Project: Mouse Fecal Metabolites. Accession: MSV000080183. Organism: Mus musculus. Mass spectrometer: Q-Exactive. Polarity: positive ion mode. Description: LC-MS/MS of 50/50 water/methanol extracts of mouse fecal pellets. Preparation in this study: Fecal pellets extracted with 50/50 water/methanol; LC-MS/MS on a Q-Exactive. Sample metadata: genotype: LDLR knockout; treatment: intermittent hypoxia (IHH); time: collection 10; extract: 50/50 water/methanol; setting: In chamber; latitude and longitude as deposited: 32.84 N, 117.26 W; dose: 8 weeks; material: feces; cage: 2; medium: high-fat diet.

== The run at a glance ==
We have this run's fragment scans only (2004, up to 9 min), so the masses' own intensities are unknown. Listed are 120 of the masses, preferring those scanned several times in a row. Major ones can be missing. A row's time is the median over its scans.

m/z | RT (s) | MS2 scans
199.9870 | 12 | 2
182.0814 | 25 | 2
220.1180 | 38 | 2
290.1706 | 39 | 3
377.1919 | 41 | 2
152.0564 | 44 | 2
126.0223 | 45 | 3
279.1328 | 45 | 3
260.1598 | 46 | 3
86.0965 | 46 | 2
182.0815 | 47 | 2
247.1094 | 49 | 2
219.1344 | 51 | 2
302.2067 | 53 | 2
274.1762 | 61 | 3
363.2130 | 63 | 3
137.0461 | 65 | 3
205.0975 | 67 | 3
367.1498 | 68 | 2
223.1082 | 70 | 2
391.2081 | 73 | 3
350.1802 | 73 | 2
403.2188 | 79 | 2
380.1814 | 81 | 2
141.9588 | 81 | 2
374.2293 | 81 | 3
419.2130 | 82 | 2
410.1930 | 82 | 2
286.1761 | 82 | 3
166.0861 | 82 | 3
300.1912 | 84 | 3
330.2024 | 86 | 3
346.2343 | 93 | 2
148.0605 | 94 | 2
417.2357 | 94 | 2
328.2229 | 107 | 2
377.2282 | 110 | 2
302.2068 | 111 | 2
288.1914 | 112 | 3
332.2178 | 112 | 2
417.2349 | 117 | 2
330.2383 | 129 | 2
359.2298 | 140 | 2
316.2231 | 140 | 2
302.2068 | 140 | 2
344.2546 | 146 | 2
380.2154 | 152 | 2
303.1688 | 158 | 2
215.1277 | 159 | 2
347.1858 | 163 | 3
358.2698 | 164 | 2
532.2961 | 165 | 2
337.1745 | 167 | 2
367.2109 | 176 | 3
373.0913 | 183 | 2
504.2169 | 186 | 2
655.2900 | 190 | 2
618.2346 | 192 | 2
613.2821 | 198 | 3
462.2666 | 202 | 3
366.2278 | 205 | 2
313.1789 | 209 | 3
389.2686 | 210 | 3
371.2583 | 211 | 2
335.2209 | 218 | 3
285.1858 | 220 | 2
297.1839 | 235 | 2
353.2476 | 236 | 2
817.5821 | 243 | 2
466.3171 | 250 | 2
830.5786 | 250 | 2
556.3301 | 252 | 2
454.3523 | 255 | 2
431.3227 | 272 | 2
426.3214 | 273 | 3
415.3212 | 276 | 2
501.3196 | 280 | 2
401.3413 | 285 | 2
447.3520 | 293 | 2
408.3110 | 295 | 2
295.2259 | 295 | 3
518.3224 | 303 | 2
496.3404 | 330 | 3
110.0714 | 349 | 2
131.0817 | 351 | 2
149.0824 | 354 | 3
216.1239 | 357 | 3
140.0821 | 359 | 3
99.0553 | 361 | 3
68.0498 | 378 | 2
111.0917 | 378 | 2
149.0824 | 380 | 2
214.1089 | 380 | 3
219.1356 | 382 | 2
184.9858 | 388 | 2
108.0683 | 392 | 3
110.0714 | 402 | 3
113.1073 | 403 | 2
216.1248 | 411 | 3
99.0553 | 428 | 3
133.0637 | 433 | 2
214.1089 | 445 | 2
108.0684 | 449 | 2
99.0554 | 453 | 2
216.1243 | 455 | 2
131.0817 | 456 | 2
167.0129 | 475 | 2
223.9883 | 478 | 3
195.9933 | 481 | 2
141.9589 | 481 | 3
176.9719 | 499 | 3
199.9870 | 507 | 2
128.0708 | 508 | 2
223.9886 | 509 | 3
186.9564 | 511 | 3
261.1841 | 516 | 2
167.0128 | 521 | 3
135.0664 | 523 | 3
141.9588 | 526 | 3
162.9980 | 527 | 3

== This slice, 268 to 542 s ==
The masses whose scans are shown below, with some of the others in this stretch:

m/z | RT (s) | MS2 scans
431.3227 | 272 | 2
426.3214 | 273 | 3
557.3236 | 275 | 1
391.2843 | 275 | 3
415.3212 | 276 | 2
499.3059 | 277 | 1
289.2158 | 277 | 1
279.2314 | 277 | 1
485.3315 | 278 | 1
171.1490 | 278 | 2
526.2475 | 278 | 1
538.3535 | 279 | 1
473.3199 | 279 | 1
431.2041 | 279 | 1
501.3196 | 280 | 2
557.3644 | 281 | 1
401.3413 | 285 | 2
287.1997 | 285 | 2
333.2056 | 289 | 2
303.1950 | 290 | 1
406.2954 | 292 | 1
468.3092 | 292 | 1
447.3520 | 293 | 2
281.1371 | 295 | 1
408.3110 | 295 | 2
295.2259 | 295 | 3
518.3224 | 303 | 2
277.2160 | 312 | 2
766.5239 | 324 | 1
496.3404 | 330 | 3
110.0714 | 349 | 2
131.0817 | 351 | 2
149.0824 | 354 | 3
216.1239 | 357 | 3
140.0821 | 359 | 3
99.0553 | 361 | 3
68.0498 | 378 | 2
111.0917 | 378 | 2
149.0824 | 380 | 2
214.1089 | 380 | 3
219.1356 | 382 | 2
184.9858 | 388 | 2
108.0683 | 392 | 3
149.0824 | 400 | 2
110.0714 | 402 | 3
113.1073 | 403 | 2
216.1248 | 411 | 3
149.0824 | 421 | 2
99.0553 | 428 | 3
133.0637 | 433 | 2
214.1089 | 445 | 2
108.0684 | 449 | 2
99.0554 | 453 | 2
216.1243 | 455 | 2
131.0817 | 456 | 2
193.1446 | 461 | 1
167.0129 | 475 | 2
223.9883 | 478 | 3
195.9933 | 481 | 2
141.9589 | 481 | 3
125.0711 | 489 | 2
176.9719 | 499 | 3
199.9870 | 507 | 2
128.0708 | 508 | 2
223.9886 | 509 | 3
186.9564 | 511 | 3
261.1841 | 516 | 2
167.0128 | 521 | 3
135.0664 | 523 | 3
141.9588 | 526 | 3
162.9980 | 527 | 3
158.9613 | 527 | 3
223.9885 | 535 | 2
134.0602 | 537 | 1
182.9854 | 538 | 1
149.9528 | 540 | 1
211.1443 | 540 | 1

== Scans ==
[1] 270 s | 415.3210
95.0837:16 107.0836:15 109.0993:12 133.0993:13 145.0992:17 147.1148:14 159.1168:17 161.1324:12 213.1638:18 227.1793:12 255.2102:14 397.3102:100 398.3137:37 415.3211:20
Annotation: Composition C27H43O3+; not identified further. Likely class: Steroids and steroid derivatives. This scan alone may not settle the call.
Peaks:
415.3211 C27H43O3+ precursor
397.3102 C27H41O2+ (H2O lost)
255.2102 C19H27+
227.1793 C17H23+
213.1638 C16H21+
161.1324 C12H17+
159.1168 C12H15+

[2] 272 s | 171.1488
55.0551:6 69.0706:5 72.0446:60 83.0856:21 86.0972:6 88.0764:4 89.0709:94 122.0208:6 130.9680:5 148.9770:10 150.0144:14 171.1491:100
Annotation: Tentatively 3-Cyclohexyl-1,1-dimethylurea, CN(C)C(=O)NC1CCCCC1 (C9H18N2O, [M+H]+).
Peaks:
171.1491 C9H19N2O+ precursor
89.0709 C3H9N2O+ (C6H10 lost)
88.0764 C4H10NO+ (C5H9N lost)
86.0972 C5H12N+ (C4H7NO lost)
83.0856 C6H11+ (C3H8N2O lost)
72.0446 C3H6NO+ (C6H13N lost)
69.0706 C5H9+
55.0551 C4H7+
Candidates for C9H18N2O [M+H]+, with the chance of each:
3-Cyclohexyl-1,1-dimethylurea, CN(C)C(=O)NC1CCCCC1 62%
something else 38%

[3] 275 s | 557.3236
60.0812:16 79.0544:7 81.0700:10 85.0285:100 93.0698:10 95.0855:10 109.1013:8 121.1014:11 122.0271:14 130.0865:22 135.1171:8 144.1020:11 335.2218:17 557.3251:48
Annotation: Small ions: 135.1171 C10H15+, 121.1014 C9H13+, 109.1013 C8H13+, 95.0855 C7H11+, 93.0698 C7H9+, 85.0285 C4H5O2+, 81.0700 C6H9+, 79.0544 C6H7+, 60.0812 C3H10N+. Commonly read as 85.0285 (the acylcarnitine marker), though other structures fit.

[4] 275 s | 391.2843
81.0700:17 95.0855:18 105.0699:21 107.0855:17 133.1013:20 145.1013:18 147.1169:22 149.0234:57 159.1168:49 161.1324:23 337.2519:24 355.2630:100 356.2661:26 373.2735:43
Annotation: Composition C24H39O4+; not identified further. Likely class: Steroids and steroid derivatives.
Peaks:
373.2735 C24H37O3+ (H2O lost)
355.2630 C24H35O2+ (2 H2O lost)
337.2519 C24H33O+ (3 H2O lost)
161.1324 C12H17+
159.1168 C12H15+
149.0234 C8H5O3+
147.1169 C11H15+
145.1013 C11H13+
133.1013 C10H13+
107.0855 C8H11+
105.0699 C8H9+
95.0855 C7H11+
81.0700 C6H9+

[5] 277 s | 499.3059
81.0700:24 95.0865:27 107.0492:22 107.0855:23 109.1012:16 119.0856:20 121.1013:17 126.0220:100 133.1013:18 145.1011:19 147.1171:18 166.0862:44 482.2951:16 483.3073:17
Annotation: Best ion formula, uncertain: C28H44NaO6+. The call may need more than this one scan.
Peaks:
147.1171 C11H15+
145.1011 C11H13+
133.1013 C10H13+
121.1013 C9H13+
119.0856 C9H11+
109.1012 C8H13+
107.0855 C8H11+
107.0492 C7H7O+
95.0865 C7H11+
81.0700 C6H9+

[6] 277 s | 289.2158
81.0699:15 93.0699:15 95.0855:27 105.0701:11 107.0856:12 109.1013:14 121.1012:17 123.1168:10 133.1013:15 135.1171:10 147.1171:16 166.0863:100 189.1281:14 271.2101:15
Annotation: Composition C19H29O2+; not identified further.
Peaks:
189.1281 C13H17O+
147.1171 C11H15+
135.1171 C10H15+
133.1013 C10H13+
123.1168 C9H15+
121.1012 C9H13+
109.1013 C8H13+
107.0856 C8H11+
105.0701 C8H9+
95.0855 C7H11+
93.0699 C7H9+
81.0699 C6H9+
Candidates, with the chance of each:
Oxandrolone, CC12COC(=O)CC1CCC1C2CCC2(C)C1CCC2(C)O as [M+H-H2O]+ 10%
16-alpha-hydroxyandrosterone, CC12CCC3C(CCC4CC(O)CCC43C)C1CC(O)C2=O as [M+H-H2O]+ 7%
CC12CCC3C(CCC4CCCCC43C)C1CC(=O)C2=O as [M+H]+ 7%
CC1(C)CCC2=C1CCC1C2CCC2CC(=O)OCC21C as [M+H]+ 4%
CC12CCCC1C1CCC3CC(=O)CC(=O)C3(C)C1CC2 as [M+H]+ 4%
something else 68%

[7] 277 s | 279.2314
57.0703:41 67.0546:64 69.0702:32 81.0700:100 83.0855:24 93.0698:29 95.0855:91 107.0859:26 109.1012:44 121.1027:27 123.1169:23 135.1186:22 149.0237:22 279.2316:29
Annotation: Composition C18H31O2+; not identified further.
Peaks:
279.2316 C18H31O2+ precursor
123.1169 C9H15+
109.1012 C8H13+
107.0859 C8H11+
95.0855 C7H11+
93.0698 C7H9+
83.0855 C6H11+
81.0700 C6H9+
69.0702 C5H9+
67.0546 C5H7+
57.0703 C4H9+

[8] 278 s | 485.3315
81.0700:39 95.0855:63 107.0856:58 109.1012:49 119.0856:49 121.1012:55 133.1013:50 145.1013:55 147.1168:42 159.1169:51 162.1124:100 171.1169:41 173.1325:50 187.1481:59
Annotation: Small ions: 173.1325 C13H17+, 171.1169 C13H15+, 159.1169 C12H15+, 147.1168 C11H15+, 145.1013 C11H13+, 133.1013 C10H13+, 121.1012 C9H13+, 119.0856 C9H11+, 109.1012 C8H13+, 107.0856 C8H11+, 95.0855 C7H11+, 81.0700 C6H9+. Ranked ion formulas (unconfirmed): C24H45N4O6+, score 0.17.

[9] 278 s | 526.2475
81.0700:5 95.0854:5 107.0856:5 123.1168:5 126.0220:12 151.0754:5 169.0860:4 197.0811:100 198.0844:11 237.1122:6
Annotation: Ranked ion formulas (unconfirmed): C26H40NO8S+, score 0.51. If C26H40NO8S+: assigned ions: 237.1122 C13H17O4+, 197.0811 C10H13O4+, 169.0860 C9H13O3+, 151.0754 C9H11O2+, 126.0220 C2H8NO3S+, 123.1168 C9H15+, 107.0856 C8H11+, 95.0854 C7H11+, 81.0700 C6H9+.

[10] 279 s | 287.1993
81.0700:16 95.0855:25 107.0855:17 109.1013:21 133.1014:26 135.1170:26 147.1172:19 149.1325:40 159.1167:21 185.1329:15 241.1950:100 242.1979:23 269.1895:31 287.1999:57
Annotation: Composition C19H27O2+; not identified further.
Peaks:
287.1999 C19H27O2+ precursor
269.1895 C19H25O+ (H2O lost)
241.1950 C18H25+ (CH2O2 lost)
185.1329 C14H17+
159.1167 C12H15+
149.1325 C11H17+
147.1172 C11H15+
135.1170 C10H15+
133.1014 C10H13+
109.1013 C8H13+
107.0855 C8H11+
95.0855 C7H11+
81.0700 C6H9+

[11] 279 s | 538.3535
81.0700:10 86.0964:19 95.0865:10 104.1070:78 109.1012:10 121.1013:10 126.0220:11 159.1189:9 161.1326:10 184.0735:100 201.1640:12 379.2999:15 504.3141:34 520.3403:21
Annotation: C26H53NO8P+; most likely C26H52NO8P as [M+H]+. No structure assigned. Likely class: Glycerophospholipids. This scan alone may not settle the call.
Peaks:
520.3403 C26H51NO7P+ (H2O lost)
201.1640 C15H21+
184.0735 C5H15NO4P+
161.1326 C12H17+
121.1013 C9H13+
109.1012 C8H13+
104.1070 C5H14NO+
95.0865 C7H11+
86.0964 C5H12N+
81.0700 C6H9+

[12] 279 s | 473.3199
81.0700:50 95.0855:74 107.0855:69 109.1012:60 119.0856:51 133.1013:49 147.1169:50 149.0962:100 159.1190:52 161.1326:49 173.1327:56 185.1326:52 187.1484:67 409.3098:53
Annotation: Small ions: 173.1327 C13H17+, 161.1326 C12H17+, 147.1169 C11H15+, 133.1013 C10H13+, 119.0856 C9H11+, 109.1012 C8H13+, 107.0855 C8H11+, 95.0855 C7H11+, 81.0700 C6H9+.

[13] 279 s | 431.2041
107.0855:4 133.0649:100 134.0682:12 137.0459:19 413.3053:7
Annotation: Best ion formula, uncertain: C24H31O7+. This scan alone may not settle the call.
Peaks:
133.0649 C9H9O+
107.0855 C8H11+

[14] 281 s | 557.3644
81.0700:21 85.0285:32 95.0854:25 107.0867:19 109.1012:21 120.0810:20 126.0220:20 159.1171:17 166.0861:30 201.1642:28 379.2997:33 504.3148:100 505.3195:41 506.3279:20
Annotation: C29H53N2O6S+; most likely C29H49NO6S as [M+NH4]+. No structure assigned. Likely class: Steroids and steroid derivatives.
Peaks:
504.3148 C29H46NO4S+ (2 H2O + NH3 lost)
201.1642 C15H21+
166.0861 C9H12NO2+
159.1171 C12H15+
126.0220 C2H8NO3S+
120.0810 C8H10N+
109.1012 C8H13+
107.0867 C8H11+
95.0854 C7H11+
85.0285 C4H5O2+
81.0700 C6H9+

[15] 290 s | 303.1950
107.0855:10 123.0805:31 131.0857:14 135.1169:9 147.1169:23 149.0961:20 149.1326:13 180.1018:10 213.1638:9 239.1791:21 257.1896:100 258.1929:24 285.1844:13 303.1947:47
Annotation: C19H27O3+; most likely C19H26O3 as [M+H]+. No structure assigned.
Peaks:
303.1947 C19H27O3+ precursor
285.1844 C19H25O2+ (H2O lost)
257.1896 C18H25O+ (CH2O2 lost)
239.1791 C18H23+ (CH2O2 + H2O lost)
213.1638 C16H21+ (C3H6O3 lost)
149.1326 C11H17+
149.0961 C10H13O+
147.1169 C11H15+
135.1169 C10H15+
131.0857 C10H11+
123.0805 C8H11O+
107.0855 C8H11+
Candidates for C19H26O3 [M+H]+, with the chance of each:
CC12CCCC3(OC1=O)C2CCC12CC(=O)C(CCC13C)C2 13%
CC12CCCC3(COC1=O)C1CCC4CC1(CCC23)CC4=O 11%
something else 76%

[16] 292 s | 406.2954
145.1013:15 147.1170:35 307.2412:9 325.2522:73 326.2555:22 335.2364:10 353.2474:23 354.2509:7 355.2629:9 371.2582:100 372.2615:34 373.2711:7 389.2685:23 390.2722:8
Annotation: C24H40NO4+; most likely C24H36O4 as [M+NH4]+. No structure assigned. Likely class: Steroids and steroid derivatives.
Peaks:
389.2685 C24H37O4+ (NH3 lost)
371.2582 C24H35O3+ (H2O + NH3 lost)
353.2474 C24H33O2+ (2 H2O + NH3 lost)
335.2364 C24H31O+
325.2522 C23H33O+
307.2412 C23H31+
147.1170 C11H15+
145.1013 C11H13+
Candidates for C24H36O4 [M+NH4]+, with the chance of each:
3,12-Diketocholanic acid, CC(CCC(=O)O)C1CCC2C3CCC4CC(=O)CCC4(C)C3CC(=O)C12C 45%
3,7-Diketocholanic acid, CC(CCC(=O)O)C1CCC2C3C(=O)CC4CC(=O)CCC4(C)C3CCC12C 7%
something else 48%

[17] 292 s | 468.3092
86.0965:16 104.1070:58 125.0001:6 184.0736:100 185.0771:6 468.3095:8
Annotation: Fragments are those of a lysophosphatidylcholine. Mass fits LPC 14:0, C22H46NO7P, as [M+H]+.
Peaks:
468.3095 C22H47NO7P+ precursor
184.0736 C5H15NO4P+
125.0001 C2H6O4P+
104.1070 C5H14NO+
86.0965 C5H12N+

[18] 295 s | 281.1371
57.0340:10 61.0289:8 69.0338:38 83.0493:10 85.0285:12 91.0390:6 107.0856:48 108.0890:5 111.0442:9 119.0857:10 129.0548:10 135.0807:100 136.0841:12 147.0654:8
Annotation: Composition C15H21O5+; not identified further.
Peaks:
147.0654 C6H11O4+
135.0807 C9H11O+
129.0548 C6H9O3+
119.0857 C9H11+
111.0442 C6H7O2+
107.0856 C8H11+
91.0390 C3H7O3+
85.0285 C4H5O2+
83.0493 C5H7O+
69.0338 C4H5O+
61.0289 C2H5O2+
57.0340 C3H5O+
Candidates for C15H22O6 [M+H-H2O]+, with the chance of each:
Cc1ccc(C2OC(CO)C(O)C(C(O)CO)O2)cc1C 27%
Cc1ccc(C2OCC(O)C(C(O)C(O)CO)O2)cc1C 9%
Cc1ccc(C2OCC(O)C(C(O)C(O)CO)O2)c(C)c1 7%
something else 57%

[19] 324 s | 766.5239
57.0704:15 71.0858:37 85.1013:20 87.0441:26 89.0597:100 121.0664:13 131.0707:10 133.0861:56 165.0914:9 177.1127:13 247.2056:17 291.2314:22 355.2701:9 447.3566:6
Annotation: [M+NH4]+ of C39H72O13; a weak lead is CCCCCCCCCc1ccc(OCCOCCOCCOCCOCCOCCOCCOCCOCCOCCOCCOCCO)cc1 or something close to it.
Peaks:
291.2314 C19H31O2+
247.2056 C17H27O+
177.1127 C8H17O4+
165.0914 C10H13O2+
133.0861 C6H13O3+
131.0707 C6H11O3+
89.0597 C4H9O2+
87.0441 C4H7O2+
85.1013 C6H13+
71.0858 C5H11+
57.0704 C4H9+
Candidates for C39H72O13 [M+NH4]+, with the chance of each:
CCCCCCCCCc1ccc(OCCOCCOCCOCCOCCOCCOCCOCCOCCOCCOCCOCCO)cc1 33%
CCCCCCC(C)(C)c1ccc(OCCOCCOCCOCCOCCOCCOCCOCCOCCOCCOCCOCCO)cc1 4%
something else 63%

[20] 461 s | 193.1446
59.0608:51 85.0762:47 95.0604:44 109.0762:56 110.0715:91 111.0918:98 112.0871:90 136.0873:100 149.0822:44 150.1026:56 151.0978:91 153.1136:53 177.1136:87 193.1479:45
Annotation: Precursor ion composition C10H17N4+; no structure assigned.
Peaks:
153.1136 C7H13N4+ (C3H4 lost)
151.0978 C7H11N4+ (C3H6 lost)
150.1026 C8H12N3+ (C2H5N lost)
149.0822 C7H9N4+ (C3H8 lost)
136.0873 C7H10N3+ (C3H7N lost)
112.0871 C5H10N3+ (C5H7N lost)
111.0918 C6H11N2+ (C4H6N2 lost)
110.0715 C5H8N3+ (C5H9N lost)
109.0762 C6H9N2+ (C4H8N2 lost)
95.0604 C5H7N2+ (C5H10N2 lost)
85.0762 C4H9N2+
59.0608 C2H7N2+

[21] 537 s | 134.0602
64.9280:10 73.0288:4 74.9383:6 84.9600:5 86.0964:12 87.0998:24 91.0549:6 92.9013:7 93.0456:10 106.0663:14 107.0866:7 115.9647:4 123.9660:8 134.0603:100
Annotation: Best ion formula, uncertain: C8H8NO+.

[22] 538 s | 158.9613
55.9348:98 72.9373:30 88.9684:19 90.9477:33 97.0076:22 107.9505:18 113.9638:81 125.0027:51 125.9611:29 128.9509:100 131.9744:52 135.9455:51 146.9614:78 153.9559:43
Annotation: Likely salt cluster ion.

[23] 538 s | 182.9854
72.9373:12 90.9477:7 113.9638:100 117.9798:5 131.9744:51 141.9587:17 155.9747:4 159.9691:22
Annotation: Likely inorganic or metal-containing ion.

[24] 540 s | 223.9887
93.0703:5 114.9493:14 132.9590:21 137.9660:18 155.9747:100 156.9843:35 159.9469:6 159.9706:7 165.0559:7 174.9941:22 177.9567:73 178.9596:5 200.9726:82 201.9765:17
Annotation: Likely inorganic or metal-containing ion.

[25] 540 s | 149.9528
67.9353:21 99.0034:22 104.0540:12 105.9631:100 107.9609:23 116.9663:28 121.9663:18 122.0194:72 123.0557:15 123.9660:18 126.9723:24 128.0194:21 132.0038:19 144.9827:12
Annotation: Likely inorganic or metal-containing ion.

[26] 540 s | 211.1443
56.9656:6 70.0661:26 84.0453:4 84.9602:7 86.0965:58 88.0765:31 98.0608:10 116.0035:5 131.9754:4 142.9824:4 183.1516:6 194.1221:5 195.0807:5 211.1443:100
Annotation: [M+H]+ of C11H18N2O2; a weak lead is Cyclo(proline-leucine), CC(C)CC1NC(=O)C2CCCN2C1=O or something close to it. Likely class: Carboxylic acids and derivatives.
Peaks:
211.1443 C11H19N2O2+ precursor
98.0608 C5H8NO+
88.0765 C4H10NO+
86.0965 C5H12N+
84.0453 C4H6NO+
70.0661 C4H8N+
Candidates for C11H18N2O2 [M+H]+, with the chance of each:
Cyclo(proline-leucine), CC(C)CC1NC(=O)C2CCCN2C1=O 47%
CC(C)CC1C(=O)NC2CCCN2C1=O 4%
something else 49%

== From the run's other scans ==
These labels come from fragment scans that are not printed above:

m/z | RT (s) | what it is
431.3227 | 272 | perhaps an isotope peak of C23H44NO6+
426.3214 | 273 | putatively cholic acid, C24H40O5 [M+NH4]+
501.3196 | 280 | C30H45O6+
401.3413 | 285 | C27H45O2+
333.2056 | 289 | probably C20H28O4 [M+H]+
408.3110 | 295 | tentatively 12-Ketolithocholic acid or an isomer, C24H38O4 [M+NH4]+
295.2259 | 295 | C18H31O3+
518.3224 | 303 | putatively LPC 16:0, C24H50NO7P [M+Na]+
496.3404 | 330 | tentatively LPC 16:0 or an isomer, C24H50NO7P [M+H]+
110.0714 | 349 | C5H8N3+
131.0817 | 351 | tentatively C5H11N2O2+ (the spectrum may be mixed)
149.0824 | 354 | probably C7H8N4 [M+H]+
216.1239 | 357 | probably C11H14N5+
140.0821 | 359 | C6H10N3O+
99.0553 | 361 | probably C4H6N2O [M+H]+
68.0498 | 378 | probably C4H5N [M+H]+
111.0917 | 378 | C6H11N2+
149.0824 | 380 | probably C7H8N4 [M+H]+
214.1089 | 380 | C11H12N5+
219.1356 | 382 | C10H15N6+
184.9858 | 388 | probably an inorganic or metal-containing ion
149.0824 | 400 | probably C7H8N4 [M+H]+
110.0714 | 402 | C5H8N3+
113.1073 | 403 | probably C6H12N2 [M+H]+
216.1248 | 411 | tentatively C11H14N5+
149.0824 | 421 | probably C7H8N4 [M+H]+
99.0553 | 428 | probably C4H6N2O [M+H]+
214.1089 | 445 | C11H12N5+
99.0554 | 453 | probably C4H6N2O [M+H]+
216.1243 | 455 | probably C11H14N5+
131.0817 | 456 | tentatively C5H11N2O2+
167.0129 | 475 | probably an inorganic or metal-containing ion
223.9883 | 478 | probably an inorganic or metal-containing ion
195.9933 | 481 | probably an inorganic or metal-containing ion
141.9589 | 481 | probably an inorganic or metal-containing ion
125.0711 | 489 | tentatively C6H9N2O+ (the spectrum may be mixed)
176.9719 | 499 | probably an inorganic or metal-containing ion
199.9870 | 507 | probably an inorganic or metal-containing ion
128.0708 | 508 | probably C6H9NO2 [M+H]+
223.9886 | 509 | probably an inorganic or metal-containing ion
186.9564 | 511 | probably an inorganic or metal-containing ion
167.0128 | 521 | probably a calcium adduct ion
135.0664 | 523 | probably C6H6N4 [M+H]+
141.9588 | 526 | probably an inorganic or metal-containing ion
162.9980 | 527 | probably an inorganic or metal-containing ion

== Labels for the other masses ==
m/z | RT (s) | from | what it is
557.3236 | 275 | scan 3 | not assigned
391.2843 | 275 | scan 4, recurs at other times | C24H39O4+ (perhaps background, or a peak's tail)
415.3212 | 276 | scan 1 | probably C27H43O3+
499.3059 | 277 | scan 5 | tentatively C28H44NaO6+
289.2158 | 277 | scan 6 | C19H29O2+
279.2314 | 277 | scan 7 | C18H31O2+
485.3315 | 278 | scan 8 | not assigned
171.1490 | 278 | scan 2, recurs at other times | tentatively 3-Cyclohexyl-1,1-dimethylurea, C9H18N2O [M+H]+ (perhaps background, or a peak's tail)
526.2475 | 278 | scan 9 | not assigned
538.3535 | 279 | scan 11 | probably C26H52NO8P [M+H]+
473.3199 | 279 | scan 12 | not assigned
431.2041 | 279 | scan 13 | tentatively C24H31O7+
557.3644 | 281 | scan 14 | probably C29H49NO6S [M+NH4]+
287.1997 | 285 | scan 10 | C19H27O2+
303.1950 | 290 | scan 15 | probably C19H26O3 [M+H]+
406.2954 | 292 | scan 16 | probably C24H36O4 [M+NH4]+
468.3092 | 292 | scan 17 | LPC 14:0, C22H46NO7P [M+H]+
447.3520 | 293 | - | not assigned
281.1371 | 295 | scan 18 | C15H21O5+
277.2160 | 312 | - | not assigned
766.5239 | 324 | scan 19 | tentatively CCCCCCCCCc1ccc(OCCOCCOCCOCCOCCOCCOCCOCCOCCOCCOCCOCCO)cc1 or an isomer, C39H72O13 [M+NH4]+, usually a lab contaminant
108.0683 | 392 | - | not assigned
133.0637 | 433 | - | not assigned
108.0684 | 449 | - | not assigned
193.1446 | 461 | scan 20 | C10H17N4+
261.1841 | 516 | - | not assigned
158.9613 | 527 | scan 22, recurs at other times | probably a salt cluster ion (perhaps background, or a peak's tail)
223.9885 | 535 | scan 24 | probably an inorganic or metal-containing ion
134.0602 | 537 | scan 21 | tentatively C8H8NO+
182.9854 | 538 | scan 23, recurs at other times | probably an inorganic or metal-containing ion (perhaps background, or a peak's tail)
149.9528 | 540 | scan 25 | probably an inorganic or metal-containing ion
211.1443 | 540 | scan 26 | tentatively Cyclo(proline-leucine) or an isomer, C11H18N2O2 [M+H]+